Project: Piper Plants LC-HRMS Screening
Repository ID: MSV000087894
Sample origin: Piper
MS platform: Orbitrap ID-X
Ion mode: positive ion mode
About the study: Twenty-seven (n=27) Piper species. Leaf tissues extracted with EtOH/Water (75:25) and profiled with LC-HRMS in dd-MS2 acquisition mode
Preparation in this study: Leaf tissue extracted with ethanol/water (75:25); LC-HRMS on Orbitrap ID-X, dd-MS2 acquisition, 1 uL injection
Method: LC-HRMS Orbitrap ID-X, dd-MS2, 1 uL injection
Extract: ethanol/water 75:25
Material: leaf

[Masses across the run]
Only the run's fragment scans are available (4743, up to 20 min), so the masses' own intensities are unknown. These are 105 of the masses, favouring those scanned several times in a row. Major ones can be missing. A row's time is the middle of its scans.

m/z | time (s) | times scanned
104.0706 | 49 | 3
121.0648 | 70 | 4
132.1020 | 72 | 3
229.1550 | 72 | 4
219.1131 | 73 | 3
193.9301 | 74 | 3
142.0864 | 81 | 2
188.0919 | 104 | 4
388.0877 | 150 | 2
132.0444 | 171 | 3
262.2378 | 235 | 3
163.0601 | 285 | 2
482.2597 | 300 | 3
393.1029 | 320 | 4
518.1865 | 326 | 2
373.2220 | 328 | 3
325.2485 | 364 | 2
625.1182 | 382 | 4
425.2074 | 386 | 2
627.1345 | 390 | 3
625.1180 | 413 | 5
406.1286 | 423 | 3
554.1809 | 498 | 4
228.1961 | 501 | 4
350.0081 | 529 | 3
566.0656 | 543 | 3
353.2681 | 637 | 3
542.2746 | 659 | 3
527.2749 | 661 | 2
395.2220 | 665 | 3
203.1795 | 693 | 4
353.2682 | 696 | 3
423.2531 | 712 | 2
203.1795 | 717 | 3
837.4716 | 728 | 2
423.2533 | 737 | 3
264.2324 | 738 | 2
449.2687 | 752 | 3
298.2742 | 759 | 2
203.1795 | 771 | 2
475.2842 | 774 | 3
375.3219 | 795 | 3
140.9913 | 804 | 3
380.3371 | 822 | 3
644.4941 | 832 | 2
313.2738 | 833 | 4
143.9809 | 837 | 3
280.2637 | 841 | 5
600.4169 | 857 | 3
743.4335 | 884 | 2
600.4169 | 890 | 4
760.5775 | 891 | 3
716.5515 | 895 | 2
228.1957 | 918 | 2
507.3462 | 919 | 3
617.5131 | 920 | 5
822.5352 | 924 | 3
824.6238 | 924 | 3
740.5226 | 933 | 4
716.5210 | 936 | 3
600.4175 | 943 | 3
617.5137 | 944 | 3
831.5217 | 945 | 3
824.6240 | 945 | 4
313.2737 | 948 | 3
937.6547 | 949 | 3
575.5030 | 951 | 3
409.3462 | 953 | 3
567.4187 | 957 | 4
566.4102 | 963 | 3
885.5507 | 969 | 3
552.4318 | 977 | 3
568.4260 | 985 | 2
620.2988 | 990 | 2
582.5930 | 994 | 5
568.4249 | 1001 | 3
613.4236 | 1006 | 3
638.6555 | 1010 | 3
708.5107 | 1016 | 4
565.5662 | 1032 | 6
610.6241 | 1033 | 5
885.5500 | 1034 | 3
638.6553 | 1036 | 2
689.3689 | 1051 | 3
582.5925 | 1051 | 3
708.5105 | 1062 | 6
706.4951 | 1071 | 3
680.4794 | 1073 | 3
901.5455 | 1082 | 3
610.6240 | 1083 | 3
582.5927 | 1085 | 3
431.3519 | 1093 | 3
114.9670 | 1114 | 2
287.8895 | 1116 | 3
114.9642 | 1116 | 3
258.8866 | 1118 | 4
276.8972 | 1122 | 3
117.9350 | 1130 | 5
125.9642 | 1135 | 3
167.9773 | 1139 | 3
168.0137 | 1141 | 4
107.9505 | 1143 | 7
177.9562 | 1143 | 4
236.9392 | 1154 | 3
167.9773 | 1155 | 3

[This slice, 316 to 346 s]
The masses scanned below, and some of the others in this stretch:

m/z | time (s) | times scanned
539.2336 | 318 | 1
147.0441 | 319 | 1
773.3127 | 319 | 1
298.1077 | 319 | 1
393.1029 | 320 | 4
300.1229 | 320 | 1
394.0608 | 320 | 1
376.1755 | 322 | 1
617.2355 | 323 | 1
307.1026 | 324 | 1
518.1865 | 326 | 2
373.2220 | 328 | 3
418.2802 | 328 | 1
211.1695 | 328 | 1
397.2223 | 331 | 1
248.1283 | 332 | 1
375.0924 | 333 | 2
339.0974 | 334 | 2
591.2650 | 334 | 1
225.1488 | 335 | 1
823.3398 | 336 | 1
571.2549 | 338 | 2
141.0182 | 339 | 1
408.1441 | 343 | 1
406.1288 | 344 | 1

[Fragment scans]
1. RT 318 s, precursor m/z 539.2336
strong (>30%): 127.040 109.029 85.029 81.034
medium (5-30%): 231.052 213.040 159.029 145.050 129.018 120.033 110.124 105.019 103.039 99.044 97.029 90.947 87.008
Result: Composition C23H39O14+; not identified further.
Peak formulas, by exact mass: 81.034 = C5H5O+; 85.029 = C4H5O2+; 87.008 = C3H3O3+; 97.029 = C5H5O2+; 99.044 = C5H7O2+; 103.039 = C4H7O3+; 105.019 = C3H5O4+; 109.029 = C6H5O2+; 127.040 = C6H7O3+; 129.018 = C5H5O4+; 145.050 = C6H9O4+; 159.029 = C6H7O5+; 213.040 = C9H9O6+

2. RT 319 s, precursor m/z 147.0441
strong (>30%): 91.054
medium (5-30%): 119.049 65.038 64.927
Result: Composition C9H7O2+; not identified further.
Peak formulas, by exact mass: 65.038 = C5H5+ (C4H2O2 lost); 91.054 = C7H7+ (C2O2 lost); 119.049 = C8H7O+ (CO lost)

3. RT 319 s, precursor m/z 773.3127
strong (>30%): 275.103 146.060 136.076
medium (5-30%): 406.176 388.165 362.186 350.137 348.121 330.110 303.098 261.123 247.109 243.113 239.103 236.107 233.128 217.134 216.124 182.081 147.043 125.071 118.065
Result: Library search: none. Formula: undetermined. By mass alone: 136.076 C8H10NO+, 125.071 C6H9N2O+, 118.065 C8H8N+.

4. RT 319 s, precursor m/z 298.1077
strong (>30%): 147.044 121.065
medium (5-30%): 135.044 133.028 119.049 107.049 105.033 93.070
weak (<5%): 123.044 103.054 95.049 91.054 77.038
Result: Composition C17H16NO4+; not identified further.
Peak formulas, by exact mass: 77.038 = C6H5+; 93.070 = C7H9+; 105.033 = C7H5O+; 107.049 = C7H7O+; 119.049 = C8H7O+; 121.065 = C8H9O+; 123.044 = C7H7O2+; 133.028 = C8H5O2+; 135.044 = C8H7O2+; 147.044 = C9H7O2+

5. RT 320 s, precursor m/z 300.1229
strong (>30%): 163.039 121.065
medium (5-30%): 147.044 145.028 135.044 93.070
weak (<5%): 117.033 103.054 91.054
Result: C17H17NO4, seen as [M+H]+. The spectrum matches n-trans-caffeoyltyramine, O=C(C=Cc1ccc(O)c(O)c1)NCCc1ccc(O)cc1 (MSI level 2). No standard was run, so an isomer is possible.
Peak formulas, by exact mass: 93.070 = C7H9+; 103.054 = C8H7+; 121.065 = C8H9O+ (piece *CCc1ccc(O)cc1); 135.044 = C8H7O2+ (piece *C=Cc1ccc(O)c(O)c1); 145.028 = C9H5O2+; 163.039 = C9H7O3+ caffeoyl acylium

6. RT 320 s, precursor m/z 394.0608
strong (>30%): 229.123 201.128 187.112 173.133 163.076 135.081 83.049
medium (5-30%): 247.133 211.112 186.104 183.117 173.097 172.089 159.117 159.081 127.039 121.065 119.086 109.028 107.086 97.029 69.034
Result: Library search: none. Ranked ion formulas (unconfirmed): C19H18Cl2NO4+ 0.18. By mass alone: 173.133 C13H17+, 159.117 C12H15+, 135.081 C9H11O+, 127.039 C6H7O3+, 121.065 C8H9O+, 119.086 C9H11+, 109.028 C6H5O2+, 107.086 C8H11+, 97.029 C5H5O2+, 83.049 C5H7O+, 69.034 C4H5O+.

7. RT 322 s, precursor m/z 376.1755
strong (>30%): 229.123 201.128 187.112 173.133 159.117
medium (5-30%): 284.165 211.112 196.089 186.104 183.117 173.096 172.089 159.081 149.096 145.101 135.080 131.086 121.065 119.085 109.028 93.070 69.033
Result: Composition C20H26NO6+; not identified further.
Peak formulas, by exact mass: 69.033 = C4H5O+; 93.070 = C7H9+; 109.028 = C6H5O2+; 119.085 = C9H11+; 121.065 = C8H9O+; 131.086 = C10H11+; 135.080 = C9H11O+; 145.101 = C11H13+; 149.096 = C10H13O+; 159.081 = C11H11O+; 159.117 = C12H15+; 172.089 = C12H12O+•; 173.096 = C12H13O+; 173.133 = C13H17+; 183.117 = C14H15+; 186.104 = C13H14O+•; 187.112 = C13H15O+; 201.128 = C14H17O+; 211.112 = C15H15O+; 229.123 = C15H17O2+; 284.165 = C18H22NO2+ (C2H4O4 lost)

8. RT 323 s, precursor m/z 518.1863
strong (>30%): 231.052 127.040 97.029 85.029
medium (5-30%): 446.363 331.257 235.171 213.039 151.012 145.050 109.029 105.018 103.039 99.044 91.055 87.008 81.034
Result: Composition C22H32NO13+; not identified further.
Peak formulas, by exact mass: 81.034 = C5H5O+; 85.029 = C4H5O2+; 87.008 = C3H3O3+; 91.055 = C7H7+; 97.029 = C5H5O2+; 99.044 = C5H7O2+; 103.039 = C4H7O3+; 105.018 = C3H5O4+; 109.029 = C6H5O2+; 127.040 = C6H7O3+; 213.039 = C9H9O6+; 231.052 = C12H9NO4+•

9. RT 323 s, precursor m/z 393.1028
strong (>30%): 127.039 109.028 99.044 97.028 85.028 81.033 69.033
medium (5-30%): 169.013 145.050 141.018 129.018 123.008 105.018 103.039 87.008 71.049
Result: Composition C15H21O12+; not identified further.
Peak formulas, by exact mass: 69.033 = C4H5O+; 71.049 = C4H7O+; 81.033 = C5H5O+; 85.028 = C4H5O2+; 87.008 = C3H3O3+; 97.028 = C5H5O2+; 99.044 = C5H7O2+; 103.039 = C4H7O3+; 105.018 = C3H5O4+; 109.028 = C6H5O2+; 127.039 = C6H7O3+; 129.018 = C5H5O4+; 141.018 = C6H5O4+; 145.050 = C6H9O4+; 169.013 = C7H5O5+

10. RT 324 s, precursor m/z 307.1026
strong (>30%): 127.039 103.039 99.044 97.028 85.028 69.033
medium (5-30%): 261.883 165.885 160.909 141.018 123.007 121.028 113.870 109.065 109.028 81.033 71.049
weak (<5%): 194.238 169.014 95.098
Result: Composition C12H19O9+; not identified further.
Peak formulas, by exact mass: 69.033 = C4H5O+; 71.049 = C4H7O+; 81.033 = C5H5O+; 85.028 = C4H5O2+; 97.028 = C5H5O2+; 99.044 = C5H7O2+; 103.039 = C4H7O3+; 109.028 = C6H5O2+; 109.065 = C7H9O+; 121.028 = C7H5O2+; 127.039 = C6H7O3+; 141.018 = C6H5O4+

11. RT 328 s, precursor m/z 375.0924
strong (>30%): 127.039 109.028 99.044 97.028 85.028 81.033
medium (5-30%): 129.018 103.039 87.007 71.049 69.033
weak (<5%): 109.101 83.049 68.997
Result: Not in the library, but it fragments like Licoagroside B (Cc1occc(=O)c1OC1OC(COC(=O)CC(C)(O)CC(=O)O)C(O)C(O)C1O) offset by -58.0419 = -C3H6O. (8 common, 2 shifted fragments) Likely C15H18O11, observed as [M+H]+. The formula is firmer than the structure.
Peak formulas, by exact mass: 68.997 = C3HO2+; 69.033 = C4H5O+; 71.049 = C4H7O+; 81.033 = C5H5O+; 85.028 = C4H5O2+; 87.007 = C3H3O3+; 97.028 = C5H5O2+; 99.044 = C5H7O2+; 103.039 = C4H7O3+; 109.028 = C6H5O2+; 127.039 = C6H7O3+; 129.018 = C5H5O4+

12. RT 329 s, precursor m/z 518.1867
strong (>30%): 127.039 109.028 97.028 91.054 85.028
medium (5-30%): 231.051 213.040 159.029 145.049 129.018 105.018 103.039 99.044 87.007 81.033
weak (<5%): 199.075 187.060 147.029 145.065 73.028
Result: C22H32NO13+; most likely C22H28O13 as [M+NH4]+. No structure assigned.
Peak formulas, by exact mass: 81.033 = C5H5O+; 85.028 = C4H5O2+; 87.007 = C3H3O3+; 91.054 = C7H7+; 97.028 = C5H5O2+; 99.044 = C5H7O2+; 103.039 = C4H7O3+; 105.018 = C3H5O4+; 109.028 = C6H5O2+; 127.039 = C6H7O3+; 129.018 = C5H5O4+; 145.049 = C6H9O4+; 159.029 = C6H7O5+; 199.075 = C13H11O2+; 213.040 = C9H9O6+; 231.051 = C9H11O7+

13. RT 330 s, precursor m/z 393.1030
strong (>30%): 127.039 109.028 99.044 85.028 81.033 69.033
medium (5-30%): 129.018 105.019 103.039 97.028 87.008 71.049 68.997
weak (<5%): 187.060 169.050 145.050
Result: Composition C15H21O12+; not identified further.
Peak formulas, by exact mass: 68.997 = C3HO2+; 69.033 = C4H5O+; 71.049 = C4H7O+; 81.033 = C5H5O+; 85.028 = C4H5O2+; 87.008 = C3H3O3+; 97.028 = C5H5O2+; 99.044 = C5H7O2+; 103.039 = C4H7O3+; 105.019 = C3H5O4+; 109.028 = C6H5O2+; 127.039 = C6H7O3+; 129.018 = C5H5O4+; 145.050 = C6H9O4+; 169.050 = C8H9O4+; 187.060 = C8H11O5+

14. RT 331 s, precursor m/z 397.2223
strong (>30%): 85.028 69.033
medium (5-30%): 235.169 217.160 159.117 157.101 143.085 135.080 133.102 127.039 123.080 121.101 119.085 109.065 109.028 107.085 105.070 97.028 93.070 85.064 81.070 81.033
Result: Composition C21H33O7+; not identified further.
Peak formulas, by exact mass: 69.033 = C4H5O+; 81.033 = C5H5O+; 81.070 = C6H9+; 85.028 = C4H5O2+; 85.064 = C5H9O+; 93.070 = C7H9+; 97.028 = C5H5O2+; 105.070 = C8H9+; 107.085 = C8H11+; 109.028 = C6H5O2+; 109.065 = C7H9O+; 119.085 = C9H11+; 121.101 = C9H13+; 123.080 = C8H11O+; 127.039 = C6H7O3+; 133.102 = C10H13+; 135.080 = C9H11O+; 143.085 = C11H11+; 157.101 = C12H13+; 159.117 = C12H15+; 235.169 = C15H23O2+

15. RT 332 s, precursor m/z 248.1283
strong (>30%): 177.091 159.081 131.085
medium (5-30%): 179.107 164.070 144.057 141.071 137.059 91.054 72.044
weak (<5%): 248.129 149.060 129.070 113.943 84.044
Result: Composition C14H18NO3+; not identified further.
Peak formulas, by exact mass: 72.044 = C3H6NO+; 91.054 = C7H7+; 129.070 = C10H9+; 131.085 = C10H11+; 137.059 = C8H9O2+; 141.071 = C11H9+; 149.060 = C9H9O2+ (C5H9NO lost); 159.081 = C11H11O+ (C3H7NO2 lost); 164.070 = C9H10NO2+ (C5H8O lost); 177.091 = C11H13O2+ (C3H5NO lost); 179.107 = C11H15O2+ (C3H3NO lost); 248.129 = C14H18NO3+ precursor

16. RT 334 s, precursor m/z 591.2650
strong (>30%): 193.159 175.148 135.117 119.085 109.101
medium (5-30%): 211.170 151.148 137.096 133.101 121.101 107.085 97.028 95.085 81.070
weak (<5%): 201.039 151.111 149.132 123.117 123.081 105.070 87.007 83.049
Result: Composition C27H43O14+; not identified further.
Peak formulas, by exact mass: 81.070 = C6H9+; 95.085 = C7H11+; 97.028 = C5H5O2+; 107.085 = C8H11+; 109.101 = C8H13+; 119.085 = C9H11+; 121.101 = C9H13+; 123.081 = C8H11O+; 133.101 = C10H13+; 135.117 = C10H15+; 137.096 = C9H13O+; 149.132 = C11H17+; 151.148 = C11H19+; 175.148 = C13H19+; 193.159 = C13H21O+; 211.170 = C13H23O2+

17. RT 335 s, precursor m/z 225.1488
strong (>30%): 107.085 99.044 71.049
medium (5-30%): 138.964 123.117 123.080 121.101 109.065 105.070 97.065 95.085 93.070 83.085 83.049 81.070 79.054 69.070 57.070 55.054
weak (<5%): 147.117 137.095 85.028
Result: Composition C13H21O3+; not identified further. This ion alone may not settle the call.
Peak formulas, by exact mass: 55.054 = C4H7+; 57.070 = C4H9+; 69.070 = C5H9+; 71.049 = C4H7O+; 79.054 = C6H7+; 81.070 = C6H9+; 83.049 = C5H7O+; 83.085 = C6H11+; 85.028 = C4H5O2+; 93.070 = C7H9+; 95.085 = C7H11+; 97.065 = C6H9O+; 99.044 = C5H7O2+; 105.070 = C8H9+; 107.085 = C8H11+; 109.065 = C7H9O+; 121.101 = C9H13+; 123.080 = C8H11O+; 123.117 = C9H15+; 137.095 = C9H13O+ (C4H8O2 lost); 147.117 = C11H15+ (C2H6O3 lost)

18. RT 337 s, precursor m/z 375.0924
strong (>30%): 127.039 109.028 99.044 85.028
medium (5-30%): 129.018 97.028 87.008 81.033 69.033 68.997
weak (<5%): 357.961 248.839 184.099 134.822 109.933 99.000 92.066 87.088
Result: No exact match. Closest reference: Licoagroside B, Cc1occc(=O)c1OC1OC(COC(=O)CC(C)(O)CC(=O)O)C(O)C(O)C1O ([M+H]+ 433.1341), shifted by -58.0419 (-C3H6O). 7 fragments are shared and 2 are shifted. So [M+H]+ of C15H18O11. The link is tentative.
Peak formulas, by exact mass: 68.997 = C3HO2+; 69.033 = C4H5O+; 81.033 = C5H5O+; 85.028 = C4H5O2+; 87.008 = C3H3O3+; 97.028 = C5H5O2+; 99.044 = C5H7O2+; 109.028 = C6H5O2+; 127.039 = C6H7O3+; 129.018 = C5H5O4+

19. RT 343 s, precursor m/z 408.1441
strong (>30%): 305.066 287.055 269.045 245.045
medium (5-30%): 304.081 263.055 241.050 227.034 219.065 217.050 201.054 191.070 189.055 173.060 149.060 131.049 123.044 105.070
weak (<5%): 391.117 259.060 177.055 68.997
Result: Best ion formula, uncertain: C23H22NO6+.
Peak formulas, by exact mass: 105.070 = C8H9+; 123.044 = C7H7O2+; 131.049 = C9H7O+; 149.060 = C9H9O2+; 173.060 = C11H9O2+; 177.055 = C10H9O3+; 189.055 = C11H9O3+; 191.070 = C11H11O3+; 201.054 = C12H9O3+; 217.050 = C12H9O4+; 219.065 = C12H11O4+; 227.034 = C13H7O4+; 241.050 = C14H9O4+; 245.045 = C13H9O5+; 259.060 = C14H11O5+; 263.055 = C13H11O6+; 269.045 = C15H9O5+; 287.055 = C15H11O6+; 304.081 = C15H14NO6+; 391.117 = C23H19O6+ (NH3 lost)

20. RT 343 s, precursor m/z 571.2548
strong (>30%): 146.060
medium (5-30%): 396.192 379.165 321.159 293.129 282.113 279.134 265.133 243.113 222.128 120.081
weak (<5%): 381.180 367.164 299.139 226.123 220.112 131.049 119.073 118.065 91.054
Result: C32H35N4O6+; most likely C32H34N4O6 as [M+H]+. No structure assigned.
Peak formulas, by exact mass: 118.065 = C8H8N+; 120.081 = C8H10N+; 146.060 = C9H8NO+; 222.128 = C16H16N+; 243.113 = C14H15N2O2+; 265.133 = C17H17N2O+; 279.134 = C14H19N2O4+; 282.113 = C17H16NO3+; 293.129 = C18H17N2O2+; 299.139 = C17H19N2O3+; 321.159 = C20H21N2O2+; 379.165 = C22H23N2O4+; 381.180 = C22H25N2O4+; 396.192 = C22H26N3O4+

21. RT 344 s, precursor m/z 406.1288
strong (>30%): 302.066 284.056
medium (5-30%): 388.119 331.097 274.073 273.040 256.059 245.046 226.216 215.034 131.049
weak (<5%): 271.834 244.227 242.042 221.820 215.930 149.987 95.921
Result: Composition C23H20NO6+; not identified further.
Peak formulas, by exact mass: 131.049 = C9H7O+; 215.034 = C12H7O4+; 273.040 = C14H9O6+; 284.056 = C15H10NO5+; 302.066 = C15H12NO6+; 331.097 = C21H15O4+ (C2H5NO2 lost)

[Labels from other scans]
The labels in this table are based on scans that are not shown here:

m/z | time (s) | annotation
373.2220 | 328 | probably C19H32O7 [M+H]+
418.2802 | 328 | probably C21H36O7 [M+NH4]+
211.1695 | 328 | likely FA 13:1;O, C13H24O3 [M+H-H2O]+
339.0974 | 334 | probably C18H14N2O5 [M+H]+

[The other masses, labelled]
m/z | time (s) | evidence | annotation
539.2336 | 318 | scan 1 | C23H39O14+
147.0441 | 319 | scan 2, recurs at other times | C9H7O2+ (perhaps background, or a peak's tail)
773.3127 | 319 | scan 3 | no label
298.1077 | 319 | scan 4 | C17H16NO4+
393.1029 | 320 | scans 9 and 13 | C15H21O12+
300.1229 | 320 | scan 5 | putatively n-trans-caffeoyltyramine, C17H17NO4 [M+H]+
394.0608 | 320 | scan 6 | no label
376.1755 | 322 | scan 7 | C20H26NO6+
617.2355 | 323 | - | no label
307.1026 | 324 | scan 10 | C12H19O9+
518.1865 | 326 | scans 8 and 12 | probably C22H28O13 [M+NH4]+
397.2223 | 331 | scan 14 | C21H33O7+
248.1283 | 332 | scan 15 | C14H18NO3+
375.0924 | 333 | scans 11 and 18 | probably C15H18O11 [M+H]+
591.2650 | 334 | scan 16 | C27H43O14+
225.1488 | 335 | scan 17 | probably C13H21O3+
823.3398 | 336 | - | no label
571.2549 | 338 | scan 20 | probably C32H34N4O6 [M+H]+
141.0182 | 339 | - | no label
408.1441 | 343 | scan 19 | tentatively C23H22NO6+
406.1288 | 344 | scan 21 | C23H20NO6+